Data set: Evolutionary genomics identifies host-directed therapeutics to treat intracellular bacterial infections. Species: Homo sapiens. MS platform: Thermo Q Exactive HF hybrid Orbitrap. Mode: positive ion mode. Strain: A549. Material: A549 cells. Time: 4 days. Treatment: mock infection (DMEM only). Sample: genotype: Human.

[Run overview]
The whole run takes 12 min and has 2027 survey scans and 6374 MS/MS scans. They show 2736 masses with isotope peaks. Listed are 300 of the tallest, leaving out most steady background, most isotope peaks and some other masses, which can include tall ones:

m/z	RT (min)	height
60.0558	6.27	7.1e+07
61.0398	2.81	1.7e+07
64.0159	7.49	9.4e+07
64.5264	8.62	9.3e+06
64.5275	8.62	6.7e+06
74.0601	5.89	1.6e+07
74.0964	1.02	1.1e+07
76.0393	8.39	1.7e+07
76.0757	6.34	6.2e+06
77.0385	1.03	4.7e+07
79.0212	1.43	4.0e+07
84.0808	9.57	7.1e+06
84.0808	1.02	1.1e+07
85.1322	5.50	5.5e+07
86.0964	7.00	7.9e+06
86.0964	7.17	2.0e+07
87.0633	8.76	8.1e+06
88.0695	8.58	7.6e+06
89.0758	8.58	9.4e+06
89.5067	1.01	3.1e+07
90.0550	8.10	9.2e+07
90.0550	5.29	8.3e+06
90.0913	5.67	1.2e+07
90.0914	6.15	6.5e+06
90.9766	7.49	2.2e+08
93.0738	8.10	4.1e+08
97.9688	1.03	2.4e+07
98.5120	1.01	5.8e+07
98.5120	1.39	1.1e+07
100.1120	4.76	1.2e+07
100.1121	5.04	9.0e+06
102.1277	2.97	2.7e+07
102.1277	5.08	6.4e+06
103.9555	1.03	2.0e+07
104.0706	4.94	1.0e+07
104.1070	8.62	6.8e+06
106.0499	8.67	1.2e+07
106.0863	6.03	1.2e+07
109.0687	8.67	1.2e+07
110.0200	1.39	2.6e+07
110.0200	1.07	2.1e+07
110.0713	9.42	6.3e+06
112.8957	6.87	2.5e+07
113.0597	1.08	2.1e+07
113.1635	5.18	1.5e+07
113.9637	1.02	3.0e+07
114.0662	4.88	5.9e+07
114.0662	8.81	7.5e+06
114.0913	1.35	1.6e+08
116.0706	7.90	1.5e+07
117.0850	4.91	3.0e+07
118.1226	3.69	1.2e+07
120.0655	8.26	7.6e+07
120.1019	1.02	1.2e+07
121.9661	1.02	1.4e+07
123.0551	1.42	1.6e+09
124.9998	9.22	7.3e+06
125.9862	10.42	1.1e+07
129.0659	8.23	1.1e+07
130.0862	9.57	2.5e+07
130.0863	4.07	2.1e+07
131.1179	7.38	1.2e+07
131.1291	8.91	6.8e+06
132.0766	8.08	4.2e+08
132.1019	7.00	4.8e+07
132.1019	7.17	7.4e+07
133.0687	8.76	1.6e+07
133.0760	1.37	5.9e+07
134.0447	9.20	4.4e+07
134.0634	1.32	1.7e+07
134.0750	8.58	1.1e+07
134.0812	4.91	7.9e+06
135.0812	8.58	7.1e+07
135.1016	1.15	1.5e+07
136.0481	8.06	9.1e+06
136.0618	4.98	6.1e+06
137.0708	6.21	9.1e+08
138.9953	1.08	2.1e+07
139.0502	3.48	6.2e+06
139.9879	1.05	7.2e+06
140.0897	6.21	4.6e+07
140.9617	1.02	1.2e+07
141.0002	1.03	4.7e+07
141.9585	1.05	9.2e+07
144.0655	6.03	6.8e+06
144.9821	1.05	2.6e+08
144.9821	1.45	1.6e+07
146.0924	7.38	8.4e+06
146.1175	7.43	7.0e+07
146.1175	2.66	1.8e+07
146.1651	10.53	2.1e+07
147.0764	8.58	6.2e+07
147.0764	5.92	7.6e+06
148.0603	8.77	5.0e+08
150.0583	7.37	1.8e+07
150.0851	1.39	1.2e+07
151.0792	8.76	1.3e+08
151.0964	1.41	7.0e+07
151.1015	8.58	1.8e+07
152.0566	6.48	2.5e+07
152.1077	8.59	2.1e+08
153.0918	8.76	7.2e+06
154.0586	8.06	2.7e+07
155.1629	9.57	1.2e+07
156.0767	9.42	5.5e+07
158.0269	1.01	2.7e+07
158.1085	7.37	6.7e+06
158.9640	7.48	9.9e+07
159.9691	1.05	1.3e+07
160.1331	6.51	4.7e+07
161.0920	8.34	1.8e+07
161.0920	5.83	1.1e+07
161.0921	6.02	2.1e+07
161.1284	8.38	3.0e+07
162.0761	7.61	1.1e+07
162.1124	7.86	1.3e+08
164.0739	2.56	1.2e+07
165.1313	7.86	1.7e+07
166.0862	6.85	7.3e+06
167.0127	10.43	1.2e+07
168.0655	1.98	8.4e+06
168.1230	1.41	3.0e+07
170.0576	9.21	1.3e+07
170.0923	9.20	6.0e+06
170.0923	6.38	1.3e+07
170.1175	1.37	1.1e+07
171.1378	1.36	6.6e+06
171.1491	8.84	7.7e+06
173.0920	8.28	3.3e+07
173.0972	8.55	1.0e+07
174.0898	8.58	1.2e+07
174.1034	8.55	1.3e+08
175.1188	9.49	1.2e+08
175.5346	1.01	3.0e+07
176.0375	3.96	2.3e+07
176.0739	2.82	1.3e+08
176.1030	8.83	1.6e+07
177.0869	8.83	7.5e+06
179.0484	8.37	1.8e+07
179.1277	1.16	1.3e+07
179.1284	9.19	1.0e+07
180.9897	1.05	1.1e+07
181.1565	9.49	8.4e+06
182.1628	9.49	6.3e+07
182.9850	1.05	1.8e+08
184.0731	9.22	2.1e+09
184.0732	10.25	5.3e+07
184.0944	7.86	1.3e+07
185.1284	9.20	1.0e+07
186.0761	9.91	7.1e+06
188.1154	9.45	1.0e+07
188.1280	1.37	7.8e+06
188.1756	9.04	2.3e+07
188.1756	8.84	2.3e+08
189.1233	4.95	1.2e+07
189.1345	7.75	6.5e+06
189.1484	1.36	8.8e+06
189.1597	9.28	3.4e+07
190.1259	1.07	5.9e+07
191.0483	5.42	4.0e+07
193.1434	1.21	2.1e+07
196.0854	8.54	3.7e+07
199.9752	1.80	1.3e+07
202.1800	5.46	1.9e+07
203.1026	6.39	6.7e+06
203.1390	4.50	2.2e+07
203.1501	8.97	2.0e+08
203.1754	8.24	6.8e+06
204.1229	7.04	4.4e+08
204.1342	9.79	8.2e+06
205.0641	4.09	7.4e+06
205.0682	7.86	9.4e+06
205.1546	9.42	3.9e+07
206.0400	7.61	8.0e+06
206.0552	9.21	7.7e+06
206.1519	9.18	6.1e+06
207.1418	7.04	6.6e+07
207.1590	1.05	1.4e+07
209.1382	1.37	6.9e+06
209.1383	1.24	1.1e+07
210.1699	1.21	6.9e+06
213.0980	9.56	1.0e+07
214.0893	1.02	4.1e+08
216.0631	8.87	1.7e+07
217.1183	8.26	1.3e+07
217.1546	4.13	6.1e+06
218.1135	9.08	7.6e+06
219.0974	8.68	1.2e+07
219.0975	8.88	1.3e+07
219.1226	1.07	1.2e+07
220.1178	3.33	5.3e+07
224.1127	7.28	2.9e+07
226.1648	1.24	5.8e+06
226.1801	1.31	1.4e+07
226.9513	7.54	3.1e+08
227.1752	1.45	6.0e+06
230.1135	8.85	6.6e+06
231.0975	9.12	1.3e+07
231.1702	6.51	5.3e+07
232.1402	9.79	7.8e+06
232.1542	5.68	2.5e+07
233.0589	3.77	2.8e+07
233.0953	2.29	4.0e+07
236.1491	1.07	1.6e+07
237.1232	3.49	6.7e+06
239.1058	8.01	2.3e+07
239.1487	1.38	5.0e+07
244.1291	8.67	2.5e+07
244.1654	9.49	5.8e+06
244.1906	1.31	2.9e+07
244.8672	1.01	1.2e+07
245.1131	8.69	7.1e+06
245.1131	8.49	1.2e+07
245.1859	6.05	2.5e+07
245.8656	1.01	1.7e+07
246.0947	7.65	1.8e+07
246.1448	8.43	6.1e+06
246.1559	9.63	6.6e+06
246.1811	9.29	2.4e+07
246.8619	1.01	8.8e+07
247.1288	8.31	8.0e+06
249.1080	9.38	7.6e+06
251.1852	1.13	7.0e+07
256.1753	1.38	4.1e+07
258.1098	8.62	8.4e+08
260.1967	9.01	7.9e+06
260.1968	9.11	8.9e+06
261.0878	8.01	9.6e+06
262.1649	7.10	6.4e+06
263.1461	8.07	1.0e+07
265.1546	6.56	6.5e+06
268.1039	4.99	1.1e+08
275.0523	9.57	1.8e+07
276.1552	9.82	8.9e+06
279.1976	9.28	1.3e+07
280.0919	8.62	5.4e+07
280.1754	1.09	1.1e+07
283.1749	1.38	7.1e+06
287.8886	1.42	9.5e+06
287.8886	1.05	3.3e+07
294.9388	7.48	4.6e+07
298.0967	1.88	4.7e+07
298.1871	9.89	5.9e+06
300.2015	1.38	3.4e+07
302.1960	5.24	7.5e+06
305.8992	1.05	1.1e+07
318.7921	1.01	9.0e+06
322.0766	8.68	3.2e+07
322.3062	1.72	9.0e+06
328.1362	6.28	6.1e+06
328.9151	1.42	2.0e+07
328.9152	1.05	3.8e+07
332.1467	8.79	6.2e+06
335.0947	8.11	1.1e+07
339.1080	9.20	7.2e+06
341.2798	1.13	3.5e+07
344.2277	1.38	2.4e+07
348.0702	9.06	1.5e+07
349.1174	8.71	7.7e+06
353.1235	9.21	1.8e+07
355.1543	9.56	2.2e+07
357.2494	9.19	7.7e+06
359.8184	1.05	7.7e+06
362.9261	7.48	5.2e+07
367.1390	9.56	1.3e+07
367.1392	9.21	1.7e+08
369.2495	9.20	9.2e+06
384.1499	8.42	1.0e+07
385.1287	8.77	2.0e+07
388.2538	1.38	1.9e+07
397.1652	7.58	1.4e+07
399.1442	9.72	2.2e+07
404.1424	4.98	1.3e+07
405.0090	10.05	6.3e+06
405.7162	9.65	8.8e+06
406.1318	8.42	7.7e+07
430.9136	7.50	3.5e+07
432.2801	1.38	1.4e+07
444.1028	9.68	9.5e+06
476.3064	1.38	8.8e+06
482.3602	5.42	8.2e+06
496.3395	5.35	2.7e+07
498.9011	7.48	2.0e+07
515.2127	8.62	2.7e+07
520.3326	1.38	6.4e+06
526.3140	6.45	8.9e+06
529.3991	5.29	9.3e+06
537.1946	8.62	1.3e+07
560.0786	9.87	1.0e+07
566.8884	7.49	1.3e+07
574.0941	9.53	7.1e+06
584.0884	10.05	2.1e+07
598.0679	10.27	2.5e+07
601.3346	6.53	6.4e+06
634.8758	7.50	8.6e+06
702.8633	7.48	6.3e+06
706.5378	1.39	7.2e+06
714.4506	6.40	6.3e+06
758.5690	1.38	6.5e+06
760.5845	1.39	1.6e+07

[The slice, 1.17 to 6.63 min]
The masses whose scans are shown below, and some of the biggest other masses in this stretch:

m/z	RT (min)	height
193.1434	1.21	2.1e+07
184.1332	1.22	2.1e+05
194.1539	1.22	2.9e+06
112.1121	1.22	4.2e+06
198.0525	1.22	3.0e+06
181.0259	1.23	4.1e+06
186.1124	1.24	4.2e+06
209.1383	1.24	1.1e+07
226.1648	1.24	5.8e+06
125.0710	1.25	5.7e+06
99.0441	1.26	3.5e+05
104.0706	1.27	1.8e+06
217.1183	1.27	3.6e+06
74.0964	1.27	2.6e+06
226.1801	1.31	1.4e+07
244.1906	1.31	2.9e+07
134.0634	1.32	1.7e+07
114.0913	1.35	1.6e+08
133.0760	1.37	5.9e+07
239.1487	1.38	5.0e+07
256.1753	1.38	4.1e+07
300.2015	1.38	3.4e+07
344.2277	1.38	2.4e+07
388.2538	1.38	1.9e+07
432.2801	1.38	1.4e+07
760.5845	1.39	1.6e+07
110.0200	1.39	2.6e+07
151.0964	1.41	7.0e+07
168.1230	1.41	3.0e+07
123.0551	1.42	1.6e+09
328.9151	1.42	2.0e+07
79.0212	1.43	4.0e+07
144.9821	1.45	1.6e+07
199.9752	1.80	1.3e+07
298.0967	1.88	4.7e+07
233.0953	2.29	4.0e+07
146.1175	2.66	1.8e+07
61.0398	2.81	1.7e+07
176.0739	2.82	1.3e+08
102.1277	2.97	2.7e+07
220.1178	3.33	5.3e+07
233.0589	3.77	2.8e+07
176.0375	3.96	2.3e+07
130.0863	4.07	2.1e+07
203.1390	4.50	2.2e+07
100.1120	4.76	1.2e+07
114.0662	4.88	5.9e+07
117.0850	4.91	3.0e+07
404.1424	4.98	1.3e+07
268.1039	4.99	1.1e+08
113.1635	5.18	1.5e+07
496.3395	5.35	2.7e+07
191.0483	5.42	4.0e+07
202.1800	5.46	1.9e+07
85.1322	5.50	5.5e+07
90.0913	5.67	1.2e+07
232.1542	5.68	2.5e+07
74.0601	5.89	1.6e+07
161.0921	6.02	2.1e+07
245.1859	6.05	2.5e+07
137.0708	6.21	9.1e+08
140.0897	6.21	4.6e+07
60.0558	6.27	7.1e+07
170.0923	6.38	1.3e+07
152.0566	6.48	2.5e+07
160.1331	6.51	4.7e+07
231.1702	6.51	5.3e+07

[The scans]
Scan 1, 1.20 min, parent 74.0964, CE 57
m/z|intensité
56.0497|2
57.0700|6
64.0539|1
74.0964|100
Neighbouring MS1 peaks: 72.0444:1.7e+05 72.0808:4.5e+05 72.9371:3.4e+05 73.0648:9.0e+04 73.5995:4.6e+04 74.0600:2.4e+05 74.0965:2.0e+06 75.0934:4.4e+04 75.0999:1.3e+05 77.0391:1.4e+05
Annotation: Best ion formula, uncertain: C4H12N+. Possibly formed in the source. (p = 0.73).
Annotated peaks:
74.0964 C4H12N+ (precursor)
57.0700 C4H9+ (NH3 lost)

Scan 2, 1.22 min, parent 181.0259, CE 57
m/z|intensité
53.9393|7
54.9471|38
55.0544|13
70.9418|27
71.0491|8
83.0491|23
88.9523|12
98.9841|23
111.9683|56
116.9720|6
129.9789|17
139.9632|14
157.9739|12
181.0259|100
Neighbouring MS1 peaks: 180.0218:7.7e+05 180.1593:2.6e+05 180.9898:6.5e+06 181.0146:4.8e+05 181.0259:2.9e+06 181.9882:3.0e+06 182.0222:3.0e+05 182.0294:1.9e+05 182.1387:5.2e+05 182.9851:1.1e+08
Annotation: Reads as inorganic or metal-containing ion. (p = 0.80) The spectrum may be mixed.

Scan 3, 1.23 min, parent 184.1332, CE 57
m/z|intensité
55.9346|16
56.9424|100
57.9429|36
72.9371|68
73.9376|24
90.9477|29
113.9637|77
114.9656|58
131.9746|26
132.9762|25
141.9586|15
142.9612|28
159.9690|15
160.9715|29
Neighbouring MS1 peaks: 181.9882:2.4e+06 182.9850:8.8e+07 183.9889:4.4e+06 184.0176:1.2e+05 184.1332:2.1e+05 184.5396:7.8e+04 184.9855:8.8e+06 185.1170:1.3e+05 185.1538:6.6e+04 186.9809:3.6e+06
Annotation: Reads as inorganic or metal-containing ion. (p = 0.80) The spectrum may be mixed.

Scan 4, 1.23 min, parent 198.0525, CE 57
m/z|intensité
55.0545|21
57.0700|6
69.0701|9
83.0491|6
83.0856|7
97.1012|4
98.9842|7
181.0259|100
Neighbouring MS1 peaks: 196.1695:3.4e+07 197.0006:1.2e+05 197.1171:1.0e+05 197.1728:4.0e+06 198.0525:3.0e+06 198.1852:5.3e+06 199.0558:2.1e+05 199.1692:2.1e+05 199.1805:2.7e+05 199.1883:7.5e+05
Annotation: The ion is C5H13NO5P+. Another ion of the same compound would help confirm this. (p = 0.94).
Annotated peaks:
181.0259 C5H10O5P+ (NH3 lost)
98.9842 H4O4P+ (C5H9NO lost)
83.0491 C5H7O+
69.0701 C5H9+
57.0700 C4H9+
55.0545 C4H7+

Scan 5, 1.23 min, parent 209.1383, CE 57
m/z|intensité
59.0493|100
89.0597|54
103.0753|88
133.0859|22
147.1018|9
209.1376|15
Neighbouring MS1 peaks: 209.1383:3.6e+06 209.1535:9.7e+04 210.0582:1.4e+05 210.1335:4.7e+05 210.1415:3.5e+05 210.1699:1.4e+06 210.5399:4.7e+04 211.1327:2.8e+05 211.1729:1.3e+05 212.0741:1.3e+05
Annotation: The ion is C9H21O5+. (p = 1.00).
Annotated peaks:
209.1376 C9H21O5+ (precursor)
147.1018 C7H15O3+ (C2H6O2 lost)
133.0859 C6H13O3+ (C3H8O2 lost)
103.0753 C5H11O2+
89.0597 C4H9O2+
59.0493 C3H7O+

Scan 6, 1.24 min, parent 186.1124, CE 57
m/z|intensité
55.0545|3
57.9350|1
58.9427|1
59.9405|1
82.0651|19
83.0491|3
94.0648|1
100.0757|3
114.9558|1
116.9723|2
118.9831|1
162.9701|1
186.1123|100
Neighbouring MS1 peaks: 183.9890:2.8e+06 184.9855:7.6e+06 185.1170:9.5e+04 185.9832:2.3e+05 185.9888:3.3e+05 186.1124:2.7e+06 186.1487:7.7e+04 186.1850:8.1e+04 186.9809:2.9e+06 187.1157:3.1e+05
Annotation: Likely formula C9H15NO3 ([M+H]+, ion C9H16NO3+). (p = 0.73).
Annotated peaks:
186.1123 C9H16NO3+ (precursor)
100.0757 C5H10NO+ (C4H6O2 lost)
94.0648 C6H8N+ (C3H8O3 lost)
83.0491 C5H7O+
82.0651 C5H8N+
55.0545 C4H7+

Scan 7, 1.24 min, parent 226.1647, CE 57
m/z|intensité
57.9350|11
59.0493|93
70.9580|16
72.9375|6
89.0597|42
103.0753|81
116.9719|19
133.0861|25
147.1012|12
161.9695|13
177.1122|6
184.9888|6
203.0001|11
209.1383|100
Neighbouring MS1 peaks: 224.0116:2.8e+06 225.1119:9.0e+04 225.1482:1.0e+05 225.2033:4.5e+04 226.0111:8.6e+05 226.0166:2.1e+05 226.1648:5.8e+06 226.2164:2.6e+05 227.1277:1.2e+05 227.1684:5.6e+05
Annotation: [M+NH4]+ of C9H20O5, probably COCCOCCOCCOCCO. (p = 0.79).
Annotated peaks:
209.1383 C9H21O5+ (NH3 lost)
177.1122 C8H17O4+
147.1012 C7H15O3+
133.0861 C6H13O3+
103.0753 C5H11O2+
89.0597 C4H9O2+
59.0493 C3H7O+
Possible structures for C9H20O5 [M+NH4]+ (probability):
COCCOCCOCCOCCO, p=79%
other, p=21%

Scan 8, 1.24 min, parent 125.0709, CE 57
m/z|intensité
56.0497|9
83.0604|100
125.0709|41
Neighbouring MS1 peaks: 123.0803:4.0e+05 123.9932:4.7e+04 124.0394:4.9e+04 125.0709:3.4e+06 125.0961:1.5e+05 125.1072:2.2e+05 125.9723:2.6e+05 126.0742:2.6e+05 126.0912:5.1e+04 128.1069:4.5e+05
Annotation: Likely formula C6H8N2O ([M+H]+, ion C6H9N2O+). (p = 0.79).
Annotated peaks:
125.0709 C6H9N2O+ (precursor)
83.0604 C4H7N2+ (C2H2O lost)
56.0497 C3H6N+ (C3H3NO lost)

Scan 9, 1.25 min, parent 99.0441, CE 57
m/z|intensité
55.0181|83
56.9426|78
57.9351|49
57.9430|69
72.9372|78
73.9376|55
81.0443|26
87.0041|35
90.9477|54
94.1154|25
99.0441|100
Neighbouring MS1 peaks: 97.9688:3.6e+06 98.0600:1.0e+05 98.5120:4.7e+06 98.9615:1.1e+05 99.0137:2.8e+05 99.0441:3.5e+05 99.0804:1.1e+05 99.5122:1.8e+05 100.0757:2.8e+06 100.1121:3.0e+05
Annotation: Reads as inorganic or metal-containing ion. (p = 0.80) The spectrum may be mixed.

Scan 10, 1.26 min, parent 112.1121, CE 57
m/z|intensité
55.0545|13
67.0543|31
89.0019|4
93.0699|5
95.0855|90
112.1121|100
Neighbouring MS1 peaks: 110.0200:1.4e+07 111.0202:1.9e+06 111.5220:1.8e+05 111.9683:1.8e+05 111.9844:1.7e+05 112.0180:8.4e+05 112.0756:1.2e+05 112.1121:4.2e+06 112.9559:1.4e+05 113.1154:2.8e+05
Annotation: The ion is C7H14N+. (p = 1.00).
Annotated peaks:
112.1121 C7H14N+ (precursor)
95.0855 C7H11+ (NH3 lost)
67.0543 C5H7+ (C2H7N lost)
55.0545 C4H7+ (C3H7N lost)

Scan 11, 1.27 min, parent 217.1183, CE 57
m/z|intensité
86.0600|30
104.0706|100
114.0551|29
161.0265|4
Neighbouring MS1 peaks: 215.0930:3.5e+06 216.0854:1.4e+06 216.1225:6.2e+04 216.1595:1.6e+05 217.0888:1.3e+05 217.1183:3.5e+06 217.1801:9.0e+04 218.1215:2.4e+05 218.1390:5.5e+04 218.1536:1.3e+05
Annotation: Likely formula C9H16N2O4 ([M+H]+, ion C9H17N2O4+). (p = 0.99).
Annotated peaks:
114.0551 C5H8NO2+
104.0706 C4H10NO2+
86.0600 C4H8NO+
Possible structures for C9H16N2O4 [M+H]+ (probability):
methyl (2S)-2-[[(2S)-2-acetamidopropanoyl]amino]propanoate, COC(=O)C(C)NC(=O)C(C)NC(C)=O, p=11%
ethyl 2-(2-acetamidopropanoylamino)acetate, CCOC(=O)CNC(=O)C(C)NC(C)=O, p=5%
other, p=84%

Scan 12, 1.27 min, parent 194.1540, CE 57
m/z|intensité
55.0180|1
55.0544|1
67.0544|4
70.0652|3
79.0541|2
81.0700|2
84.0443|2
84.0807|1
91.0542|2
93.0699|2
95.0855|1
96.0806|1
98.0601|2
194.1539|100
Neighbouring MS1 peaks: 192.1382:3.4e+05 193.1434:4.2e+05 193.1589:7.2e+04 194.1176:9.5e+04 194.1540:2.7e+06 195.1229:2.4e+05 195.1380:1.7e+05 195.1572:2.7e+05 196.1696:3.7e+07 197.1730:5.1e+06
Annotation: Likely formula C12H19NO ([M+H]+, ion C12H20NO+). (p = 0.86).
Annotated peaks:
194.1539 C12H20NO+ (precursor)
98.0601 C5H8NO+ (C7H12 lost)
96.0806 C6H10N+ (C6H10O lost)
95.0855 C7H11+ (C5H9NO lost)
93.0699 C7H9+
91.0542 C7H7+
84.0807 C5H10N+
84.0443 C4H6NO+
81.0700 C6H9+
79.0541 C6H7+
70.0652 C4H8N+
67.0544 C5H7+
55.0544 C4H7+
55.0180 C3H3O+
Possible structures for C12H19NO [M+H]+ (probability):
1-azatricyclo[7.3.1.05,13]tridecan-2-one, O=C1CCC2CCCC3CCCN1C32, p=15%
4-methyl-9-azatricyclo[7.3.0.03,5]dodecan-8-one, CC1C2CCC(=O)N3CCCC3CC12, p=6%
C=CCC1CCCC(=O)N2CCCC12, p=5%
other, p=74%

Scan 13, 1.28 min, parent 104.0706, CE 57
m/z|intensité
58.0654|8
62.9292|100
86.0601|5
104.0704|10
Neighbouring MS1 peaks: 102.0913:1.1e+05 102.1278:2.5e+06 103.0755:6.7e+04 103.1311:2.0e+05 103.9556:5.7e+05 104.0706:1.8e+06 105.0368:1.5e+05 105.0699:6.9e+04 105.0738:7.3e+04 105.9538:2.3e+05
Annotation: Appears at about the same time as scan 11, whose fragments include this mass, so it may be a piece broken off in the ion source. From this scan alone: The ion is C4H10NO2+. Possibly formed in the source. Much of the strong signal is not assigned to this ion.

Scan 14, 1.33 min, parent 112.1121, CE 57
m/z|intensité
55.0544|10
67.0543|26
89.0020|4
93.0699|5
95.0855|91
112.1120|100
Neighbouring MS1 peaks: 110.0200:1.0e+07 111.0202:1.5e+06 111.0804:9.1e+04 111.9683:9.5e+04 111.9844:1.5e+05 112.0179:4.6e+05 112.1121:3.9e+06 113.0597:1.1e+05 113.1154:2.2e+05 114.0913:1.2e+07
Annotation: The ion is C7H14N+. (p = 1.00).
Annotated peaks:
112.1120 C7H14N+ (precursor)
95.0855 C7H11+ (NH3 lost)
67.0543 C5H7+ (C2H7N lost)
55.0544 C4H7+ (C3H7N lost)

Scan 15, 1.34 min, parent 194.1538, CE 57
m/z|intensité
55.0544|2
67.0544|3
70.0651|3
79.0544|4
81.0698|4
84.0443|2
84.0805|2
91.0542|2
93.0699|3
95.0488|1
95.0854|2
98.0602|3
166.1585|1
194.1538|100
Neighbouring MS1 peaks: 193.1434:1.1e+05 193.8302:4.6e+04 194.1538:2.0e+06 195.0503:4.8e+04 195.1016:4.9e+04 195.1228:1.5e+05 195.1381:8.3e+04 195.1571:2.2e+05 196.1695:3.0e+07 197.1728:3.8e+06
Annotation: The ion is C12H20NO+. (p = 1.00).
Annotated peaks:
194.1538 C12H20NO+ (precursor)
166.1585 C11H20N+ (CO lost)
98.0602 C5H8NO+ (C7H12 lost)
95.0854 C7H11+ (C5H9NO lost)
95.0488 C6H7O+ (C6H13N lost)
93.0699 C7H9+
91.0542 C7H7+
84.0805 C5H10N+
84.0443 C4H6NO+
81.0698 C6H9+
79.0544 C6H7+
70.0651 C4H8N+
67.0544 C5H7+
55.0544 C4H7+

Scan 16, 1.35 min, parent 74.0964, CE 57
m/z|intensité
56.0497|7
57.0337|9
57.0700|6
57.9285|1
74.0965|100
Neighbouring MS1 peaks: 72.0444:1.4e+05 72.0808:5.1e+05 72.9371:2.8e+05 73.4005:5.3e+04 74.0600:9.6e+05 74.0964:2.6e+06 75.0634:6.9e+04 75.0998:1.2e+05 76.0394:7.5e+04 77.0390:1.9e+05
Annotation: The ion is C4H12N+. Possibly formed in the source.

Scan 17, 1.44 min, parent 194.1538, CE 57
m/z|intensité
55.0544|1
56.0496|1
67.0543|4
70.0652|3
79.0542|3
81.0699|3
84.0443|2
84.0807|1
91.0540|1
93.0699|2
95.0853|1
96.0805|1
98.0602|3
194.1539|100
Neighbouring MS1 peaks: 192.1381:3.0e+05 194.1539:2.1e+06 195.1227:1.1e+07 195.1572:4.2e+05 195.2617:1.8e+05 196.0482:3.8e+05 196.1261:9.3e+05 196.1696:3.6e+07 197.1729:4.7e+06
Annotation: Likely formula C12H19NO ([M+H]+, ion C12H20NO+). (p = 0.86).
Annotated peaks:
194.1539 C12H20NO+ (precursor)
98.0602 C5H8NO+ (C7H12 lost)
96.0805 C6H10N+ (C6H10O lost)
95.0853 C7H11+ (C5H9NO lost)
93.0699 C7H9+
91.0540 C7H7+
84.0807 C5H10N+
84.0443 C4H6NO+
81.0699 C6H9+
79.0542 C6H7+
70.0652 C4H8N+
67.0543 C5H7+
56.0496 C3H6N+
55.0544 C4H7+
Possible structures for C12H19NO [M+H]+ (probability):
1-azatricyclo[7.3.1.05,13]tridecan-2-one, O=C1CCC2CCCC3CCCN1C32, p=15%
4-methyl-9-azatricyclo[7.3.0.03,5]dodecan-8-one, CC1C2CCC(=O)N3CCCC3CC12, p=6%
C=CCC1CCCC(=O)N2CCCC12, p=5%
other, p=74%

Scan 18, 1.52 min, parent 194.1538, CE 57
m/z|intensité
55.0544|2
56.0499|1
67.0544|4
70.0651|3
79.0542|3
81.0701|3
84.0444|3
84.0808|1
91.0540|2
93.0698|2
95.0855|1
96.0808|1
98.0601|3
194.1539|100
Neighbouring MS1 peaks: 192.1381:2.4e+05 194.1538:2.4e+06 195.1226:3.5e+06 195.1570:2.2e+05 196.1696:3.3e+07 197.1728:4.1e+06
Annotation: Likely formula C12H19NO ([M+H]+, ion C12H20NO+). (p = 0.86).
Annotated peaks:
194.1539 C12H20NO+ (precursor)
98.0601 C5H8NO+ (C7H12 lost)
96.0808 C6H10N+ (C6H10O lost)
95.0855 C7H11+ (C5H9NO lost)
93.0698 C7H9+
91.0540 C7H7+
84.0808 C5H10N+
84.0444 C4H6NO+
81.0701 C6H9+
79.0542 C6H7+
70.0651 C4H8N+
67.0544 C5H7+
56.0499 C3H6N+
55.0544 C4H7+
Possible structures for C12H19NO [M+H]+ (probability):
1-azatricyclo[7.3.1.05,13]tridecan-2-one, O=C1CCC2CCCC3CCCN1C32, p=15%
4-methyl-9-azatricyclo[7.3.0.03,5]dodecan-8-one, CC1C2CCC(=O)N3CCCC3CC12, p=6%
C=CCC1CCCC(=O)N2CCCC12, p=5%
other, p=74%

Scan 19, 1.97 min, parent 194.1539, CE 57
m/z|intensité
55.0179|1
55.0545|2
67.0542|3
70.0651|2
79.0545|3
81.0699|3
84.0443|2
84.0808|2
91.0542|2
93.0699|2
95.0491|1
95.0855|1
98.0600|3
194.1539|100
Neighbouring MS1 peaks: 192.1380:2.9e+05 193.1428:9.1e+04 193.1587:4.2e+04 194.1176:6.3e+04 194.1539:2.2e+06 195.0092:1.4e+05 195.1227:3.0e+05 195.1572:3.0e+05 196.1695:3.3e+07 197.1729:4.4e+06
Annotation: Likely formula C12H19NO ([M+H]+, ion C12H20NO+). (p = 0.86).
Annotated peaks:
194.1539 C12H20NO+ (precursor)
98.0600 C5H8NO+ (C7H12 lost)
95.0855 C7H11+ (C5H9NO lost)
95.0491 C6H7O+ (C6H13N lost)
93.0699 C7H9+
91.0542 C7H7+
84.0808 C5H10N+
84.0443 C4H6NO+
81.0699 C6H9+
79.0545 C6H7+
70.0651 C4H8N+
67.0542 C5H7+
55.0545 C4H7+
55.0179 C3H3O+
Possible structures for C12H19NO [M+H]+ (probability):
1-azatricyclo[7.3.1.05,13]tridecan-2-one, O=C1CCC2CCCC3CCCN1C32, p=15%
4-methyl-9-azatricyclo[7.3.0.03,5]dodecan-8-one, CC1C2CCC(=O)N3CCCC3CC12, p=6%
C=CCC1CCCC(=O)N2CCCC12, p=5%
other, p=74%

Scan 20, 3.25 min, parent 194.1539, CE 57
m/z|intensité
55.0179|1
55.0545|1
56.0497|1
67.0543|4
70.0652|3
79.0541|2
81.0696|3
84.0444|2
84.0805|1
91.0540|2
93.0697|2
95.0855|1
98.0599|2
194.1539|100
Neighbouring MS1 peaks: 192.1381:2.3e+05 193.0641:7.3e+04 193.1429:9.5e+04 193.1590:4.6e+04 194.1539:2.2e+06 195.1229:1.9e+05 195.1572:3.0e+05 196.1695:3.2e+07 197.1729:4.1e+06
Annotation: Likely formula C12H19NO ([M+H]+, ion C12H20NO+). (p = 0.86).
Annotated peaks:
194.1539 C12H20NO+ (precursor)
98.0599 C5H8NO+ (C7H12 lost)
95.0855 C7H11+ (C5H9NO lost)
93.0697 C7H9+
91.0540 C7H7+
84.0805 C5H10N+
84.0444 C4H6NO+
81.0696 C6H9+
79.0541 C6H7+
70.0652 C4H8N+
67.0543 C5H7+
56.0497 C3H6N+
55.0545 C4H7+
55.0179 C3H3O+
Possible structures for C12H19NO [M+H]+ (probability):
1-azatricyclo[7.3.1.05,13]tridecan-2-one, O=C1CCC2CCCC3CCCN1C32, p=15%
4-methyl-9-azatricyclo[7.3.0.03,5]dodecan-8-one, CC1C2CCC(=O)N3CCCC3CC12, p=6%
C=CCC1CCCC(=O)N2CCCC12, p=5%
other, p=74%

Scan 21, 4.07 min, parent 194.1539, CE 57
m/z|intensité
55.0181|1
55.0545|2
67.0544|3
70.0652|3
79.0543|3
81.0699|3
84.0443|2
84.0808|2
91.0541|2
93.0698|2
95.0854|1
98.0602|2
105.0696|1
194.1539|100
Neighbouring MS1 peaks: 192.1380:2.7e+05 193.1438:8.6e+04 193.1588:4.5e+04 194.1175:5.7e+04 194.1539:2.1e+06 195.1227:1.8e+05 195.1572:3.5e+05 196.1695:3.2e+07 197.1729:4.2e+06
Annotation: Likely formula C12H19NO ([M+H]+, ion C12H20NO+). (p = 0.86).
Annotated peaks:
194.1539 C12H20NO+ (precursor)
105.0696 C8H9+ (C4H11NO lost)
98.0602 C5H8NO+ (C7H12 lost)
95.0854 C7H11+ (C5H9NO lost)
93.0698 C7H9+
91.0541 C7H7+
84.0808 C5H10N+
84.0443 C4H6NO+
81.0699 C6H9+
79.0543 C6H7+
70.0652 C4H8N+
67.0544 C5H7+
55.0545 C4H7+
55.0181 C3H3O+
Possible structures for C12H19NO [M+H]+ (probability):
1-azatricyclo[7.3.1.05,13]tridecan-2-one, O=C1CCC2CCCC3CCCN1C32, p=15%
4-methyl-9-azatricyclo[7.3.0.03,5]dodecan-8-one, CC1C2CCC(=O)N3CCCC3CC12, p=6%
C=CCC1CCCC(=O)N2CCCC12, p=5%
other, p=74%

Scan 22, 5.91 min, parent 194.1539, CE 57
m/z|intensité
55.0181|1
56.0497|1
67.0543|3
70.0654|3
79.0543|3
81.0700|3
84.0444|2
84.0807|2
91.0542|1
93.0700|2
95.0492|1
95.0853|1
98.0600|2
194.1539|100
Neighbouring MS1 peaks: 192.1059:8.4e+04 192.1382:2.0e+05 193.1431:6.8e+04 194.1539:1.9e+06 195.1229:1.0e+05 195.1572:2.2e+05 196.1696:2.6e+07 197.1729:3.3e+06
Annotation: Likely formula C12H19NO ([M+H]+, ion C12H20NO+). (p = 0.85).
Annotated peaks:
194.1539 C12H20NO+ (precursor)
98.0600 C5H8NO+ (C7H12 lost)
95.0853 C7H11+ (C5H9NO lost)
95.0492 C6H7O+ (C6H13N lost)
93.0700 C7H9+
91.0542 C7H7+
84.0807 C5H10N+
84.0444 C4H6NO+
81.0700 C6H9+
79.0543 C6H7+
70.0654 C4H8N+
67.0543 C5H7+
56.0497 C3H6N+
55.0181 C3H3O+
Possible structures for C12H19NO [M+H]+ (probability):
1-azatricyclo[7.3.1.05,13]tridecan-2-one, O=C1CCC2CCCC3CCCN1C32, p=15%
4-methyl-9-azatricyclo[7.3.0.03,5]dodecan-8-one, CC1C2CCC(=O)N3CCCC3CC12, p=6%
C=CCC1CCCC(=O)N2CCCC12, p=5%
other, p=74%

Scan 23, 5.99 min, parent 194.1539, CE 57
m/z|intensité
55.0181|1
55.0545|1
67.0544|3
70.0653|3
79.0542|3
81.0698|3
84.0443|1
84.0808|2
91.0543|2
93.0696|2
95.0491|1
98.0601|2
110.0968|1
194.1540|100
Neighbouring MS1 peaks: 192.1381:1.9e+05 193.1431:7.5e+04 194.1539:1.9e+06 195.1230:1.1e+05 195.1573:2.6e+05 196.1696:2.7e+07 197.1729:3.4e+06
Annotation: Likely formula C12H19NO ([M+H]+, ion C12H20NO+). (p = 0.85).
Annotated peaks:
194.1540 C12H20NO+ (precursor)
110.0968 C7H12N+ (C5H8O lost)
98.0601 C5H8NO+ (C7H12 lost)
95.0491 C6H7O+ (C6H13N lost)
93.0696 C7H9+
91.0543 C7H7+
84.0808 C5H10N+
84.0443 C4H6NO+
81.0698 C6H9+
79.0542 C6H7+
70.0653 C4H8N+
67.0544 C5H7+
55.0545 C4H7+
55.0181 C3H3O+
Possible structures for C12H19NO [M+H]+ (probability):
1-azatricyclo[7.3.1.05,13]tridecan-2-one, O=C1CCC2CCCC3CCCN1C32, p=15%
4-methyl-9-azatricyclo[7.3.0.03,5]dodecan-8-one, CC1C2CCC(=O)N3CCCC3CC12, p=6%
C=CCC1CCCC(=O)N2CCCC12, p=5%
other, p=74%

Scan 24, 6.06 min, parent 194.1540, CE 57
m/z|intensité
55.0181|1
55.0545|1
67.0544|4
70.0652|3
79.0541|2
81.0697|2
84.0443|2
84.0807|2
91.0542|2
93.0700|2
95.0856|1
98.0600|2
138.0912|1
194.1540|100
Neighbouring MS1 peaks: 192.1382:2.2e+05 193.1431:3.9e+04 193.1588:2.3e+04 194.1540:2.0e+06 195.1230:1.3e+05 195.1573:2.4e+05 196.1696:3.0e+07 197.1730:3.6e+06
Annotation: Likely formula C12H19NO ([M+H]+, ion C12H20NO+). (p = 0.86).
Annotated peaks:
194.1540 C12H20NO+ (precursor)
138.0912 C8H12NO+ (C4H8 lost)
98.0600 C5H8NO+ (C7H12 lost)
95.0856 C7H11+ (C5H9NO lost)
93.0700 C7H9+
91.0542 C7H7+
84.0807 C5H10N+
84.0443 C4H6NO+
81.0697 C6H9+
79.0541 C6H7+
70.0652 C4H8N+
67.0544 C5H7+
55.0545 C4H7+
55.0181 C3H3O+
Possible structures for C12H19NO [M+H]+ (probability):
1-azatricyclo[7.3.1.05,13]tridecan-2-one, O=C1CCC2CCCC3CCCN1C32, p=15%
4-methyl-9-azatricyclo[7.3.0.03,5]dodecan-8-one, CC1C2CCC(=O)N3CCCC3CC12, p=6%
C=CCC1CCCC(=O)N2CCCC12, p=5%
other, p=74%

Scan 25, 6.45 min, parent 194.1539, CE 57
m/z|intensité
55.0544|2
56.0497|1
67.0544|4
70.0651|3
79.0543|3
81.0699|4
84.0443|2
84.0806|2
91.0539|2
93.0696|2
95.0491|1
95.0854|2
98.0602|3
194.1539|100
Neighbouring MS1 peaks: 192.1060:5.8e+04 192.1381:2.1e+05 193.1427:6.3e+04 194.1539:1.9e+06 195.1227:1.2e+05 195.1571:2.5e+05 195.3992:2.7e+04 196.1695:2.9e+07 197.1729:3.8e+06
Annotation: Likely formula C12H19NO ([M+H]+, ion C12H20NO+). (p = 0.86).
Annotated peaks:
194.1539 C12H20NO+ (precursor)
98.0602 C5H8NO+ (C7H12 lost)
95.0854 C7H11+ (C5H9NO lost)
95.0491 C6H7O+ (C6H13N lost)
93.0696 C7H9+
91.0539 C7H7+
84.0806 C5H10N+
84.0443 C4H6NO+
81.0699 C6H9+
79.0543 C6H7+
70.0651 C4H8N+
67.0544 C5H7+
56.0497 C3H6N+
55.0544 C4H7+
Possible structures for C12H19NO [M+H]+ (probability):
1-azatricyclo[7.3.1.05,13]tridecan-2-one, O=C1CCC2CCCC3CCCN1C32, p=15%
4-methyl-9-azatricyclo[7.3.0.03,5]dodecan-8-one, CC1C2CCC(=O)N3CCCC3CC12, p=6%
C=CCC1CCCC(=O)N2CCCC12, p=5%
other, p=74%

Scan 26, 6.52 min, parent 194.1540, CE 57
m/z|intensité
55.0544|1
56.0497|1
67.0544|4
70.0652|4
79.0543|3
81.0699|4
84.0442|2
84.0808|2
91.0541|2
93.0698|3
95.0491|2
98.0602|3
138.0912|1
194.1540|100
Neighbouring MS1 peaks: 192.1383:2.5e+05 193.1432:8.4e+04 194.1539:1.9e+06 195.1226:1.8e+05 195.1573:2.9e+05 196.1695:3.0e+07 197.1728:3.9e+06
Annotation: Likely formula C12H19NO ([M+H]+, ion C12H20NO+). (p = 0.86).
Annotated peaks:
194.1540 C12H20NO+ (precursor)
138.0912 C8H12NO+ (C4H8 lost)
98.0602 C5H8NO+ (C7H12 lost)
95.0491 C6H7O+ (C6H13N lost)
93.0698 C7H9+
91.0541 C7H7+
84.0808 C5H10N+
84.0442 C4H6NO+
81.0699 C6H9+
79.0543 C6H7+
70.0652 C4H8N+
67.0544 C5H7+
56.0497 C3H6N+
55.0544 C4H7+
Possible structures for C12H19NO [M+H]+ (probability):
1-azatricyclo[7.3.1.05,13]tridecan-2-one, O=C1CCC2CCCC3CCCN1C32, p=15%
4-methyl-9-azatricyclo[7.3.0.03,5]dodecan-8-one, CC1C2CCC(=O)N3CCCC3CC12, p=6%
C=CCC1CCCC(=O)N2CCCC12, p=5%
other, p=74%

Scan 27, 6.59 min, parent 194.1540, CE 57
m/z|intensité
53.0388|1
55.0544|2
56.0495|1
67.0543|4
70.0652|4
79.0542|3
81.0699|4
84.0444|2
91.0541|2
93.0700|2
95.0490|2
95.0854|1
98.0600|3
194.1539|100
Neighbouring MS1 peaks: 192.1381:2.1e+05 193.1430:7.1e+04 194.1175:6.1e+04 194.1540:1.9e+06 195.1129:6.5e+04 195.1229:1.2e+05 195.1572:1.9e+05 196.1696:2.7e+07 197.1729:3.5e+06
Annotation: Likely formula C12H19NO ([M+H]+, ion C12H20NO+). (p = 0.86).
Annotated peaks:
194.1539 C12H20NO+ (precursor)
98.0600 C5H8NO+ (C7H12 lost)
95.0854 C7H11+ (C5H9NO lost)
95.0490 C6H7O+ (C6H13N lost)
93.0700 C7H9+
91.0541 C7H7+
84.0444 C4H6NO+
81.0699 C6H9+
79.0542 C6H7+
70.0652 C4H8N+
67.0543 C5H7+
56.0495 C3H6N+
55.0544 C4H7+
53.0388 C4H5+
Possible structures for C12H19NO [M+H]+ (probability):
1-azatricyclo[7.3.1.05,13]tridecan-2-one, O=C1CCC2CCCC3CCCN1C32, p=15%
4-methyl-9-azatricyclo[7.3.0.03,5]dodecan-8-one, CC1C2CCC(=O)N3CCCC3CC12, p=6%
C=CCC1CCCC(=O)N2CCCC12, p=5%
other, p=74%

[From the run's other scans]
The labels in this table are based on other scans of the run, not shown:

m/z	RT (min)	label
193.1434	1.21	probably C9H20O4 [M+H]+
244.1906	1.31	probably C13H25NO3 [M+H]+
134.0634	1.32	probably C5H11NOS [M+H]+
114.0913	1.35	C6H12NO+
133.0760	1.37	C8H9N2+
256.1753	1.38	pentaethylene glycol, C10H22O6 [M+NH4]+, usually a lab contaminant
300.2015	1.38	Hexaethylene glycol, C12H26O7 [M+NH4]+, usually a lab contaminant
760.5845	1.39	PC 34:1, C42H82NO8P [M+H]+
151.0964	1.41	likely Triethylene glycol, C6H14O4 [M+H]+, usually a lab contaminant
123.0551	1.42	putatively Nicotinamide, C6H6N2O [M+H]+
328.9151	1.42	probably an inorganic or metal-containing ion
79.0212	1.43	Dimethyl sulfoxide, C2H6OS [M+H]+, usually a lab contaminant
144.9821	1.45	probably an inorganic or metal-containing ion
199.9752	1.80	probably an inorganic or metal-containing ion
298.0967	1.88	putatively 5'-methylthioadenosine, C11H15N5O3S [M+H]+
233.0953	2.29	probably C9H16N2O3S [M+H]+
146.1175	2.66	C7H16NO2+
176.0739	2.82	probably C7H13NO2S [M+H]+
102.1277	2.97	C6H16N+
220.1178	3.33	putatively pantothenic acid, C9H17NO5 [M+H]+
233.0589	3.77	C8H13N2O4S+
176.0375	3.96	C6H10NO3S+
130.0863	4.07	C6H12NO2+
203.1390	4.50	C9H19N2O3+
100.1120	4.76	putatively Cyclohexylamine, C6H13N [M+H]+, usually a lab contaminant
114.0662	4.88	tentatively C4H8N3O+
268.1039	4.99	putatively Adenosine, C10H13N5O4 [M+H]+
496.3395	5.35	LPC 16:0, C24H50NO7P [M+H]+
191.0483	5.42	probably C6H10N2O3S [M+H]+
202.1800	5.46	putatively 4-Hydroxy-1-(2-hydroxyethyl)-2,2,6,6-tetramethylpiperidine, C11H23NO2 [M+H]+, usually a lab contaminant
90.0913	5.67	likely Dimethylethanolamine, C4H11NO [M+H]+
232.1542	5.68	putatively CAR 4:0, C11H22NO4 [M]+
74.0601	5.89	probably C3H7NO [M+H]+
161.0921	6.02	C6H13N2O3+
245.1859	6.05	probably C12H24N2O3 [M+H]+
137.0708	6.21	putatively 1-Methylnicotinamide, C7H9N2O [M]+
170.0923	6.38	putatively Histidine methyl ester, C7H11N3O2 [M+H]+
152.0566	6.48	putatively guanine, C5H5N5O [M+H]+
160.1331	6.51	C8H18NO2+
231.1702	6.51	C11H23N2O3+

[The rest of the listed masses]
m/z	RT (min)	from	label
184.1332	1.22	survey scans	probably an isotope peak of 182.1387
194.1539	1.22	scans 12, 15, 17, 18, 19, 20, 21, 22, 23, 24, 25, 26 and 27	probably C12H19NO [M+H]+
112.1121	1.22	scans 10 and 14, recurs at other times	C7H14N+ (perhaps background, or a peak's tail)
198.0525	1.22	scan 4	probably C5H13NO5P+
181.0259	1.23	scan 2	probably an inorganic or metal-containing ion
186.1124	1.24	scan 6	probably C9H15NO3 [M+H]+
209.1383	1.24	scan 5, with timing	probably [M+H]+ of the molecule that gives 226.1648 (likely COCCOCCOCCOCCO), usually a lab contaminant
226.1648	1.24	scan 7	likely COCCOCCOCCOCCO, C9H20O5 [M+NH4]+, usually a lab contaminant
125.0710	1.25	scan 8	probably C6H8N2O [M+H]+
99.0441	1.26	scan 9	probably an inorganic or metal-containing ion
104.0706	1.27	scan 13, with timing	C4H10NO2+, probably an in-source fragment of the molecule that gives 217.1183 (C9H16N2O4)
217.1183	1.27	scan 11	probably C9H16N2O4 [M+H]+
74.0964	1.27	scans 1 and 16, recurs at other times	tentatively C4H12N+ (perhaps background, or a peak's tail)
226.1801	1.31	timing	probably [M+H-H2O]+ of the molecule that gives 244.1906 (C13H25NO3)
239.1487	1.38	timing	probably [M+H]+ of the molecule that gives 256.1753 (pentaethylene glycol), usually a lab contaminant
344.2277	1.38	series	probably an ethoxylated polymer, one of a series 44.026 Da apart in neutral mass
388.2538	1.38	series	probably an ethoxylated polymer, one of a series 44.026 Da apart in neutral mass
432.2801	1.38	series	probably an ethoxylated polymer, one of a series 44.026 Da apart in neutral mass
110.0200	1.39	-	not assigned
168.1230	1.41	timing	probably [M+NH4]+ of the molecule that gives 151.0964 (likely Triethylene glycol), usually a lab contaminant
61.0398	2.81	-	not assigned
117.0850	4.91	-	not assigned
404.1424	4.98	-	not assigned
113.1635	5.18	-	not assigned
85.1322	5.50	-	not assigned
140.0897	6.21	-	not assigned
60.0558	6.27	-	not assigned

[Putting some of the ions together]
- At 1.24 min, 2 masses probably come from one molecule, likely COCCOCCOCCOCCO (C9H20O5), usually a lab contaminant: 226.1648 [M+NH4]+ and 209.1383 [M+H]+.
- At 1.27 min, 2 masses probably come from one molecule, C9H16N2O4: 217.1183 [M+H]+ and 104.0706 fragment.
- At 1.31 min, 2 masses probably come from one molecule, C13H25NO3: 244.1906 [M+H]+ and 226.1801 [M+H-H2O]+.
- At 1.38 min, 2 masses probably come from one molecule, pentaethylene glycol (C10H22O6), usually a lab contaminant: 256.1753 [M+NH4]+ and 239.1487 [M+H]+.
- At 1.41 min, 2 masses probably come from one molecule, likely Triethylene glycol (C6H14O4), usually a lab contaminant: 151.0964 [M+H]+ and 168.1230 [M+NH4]+.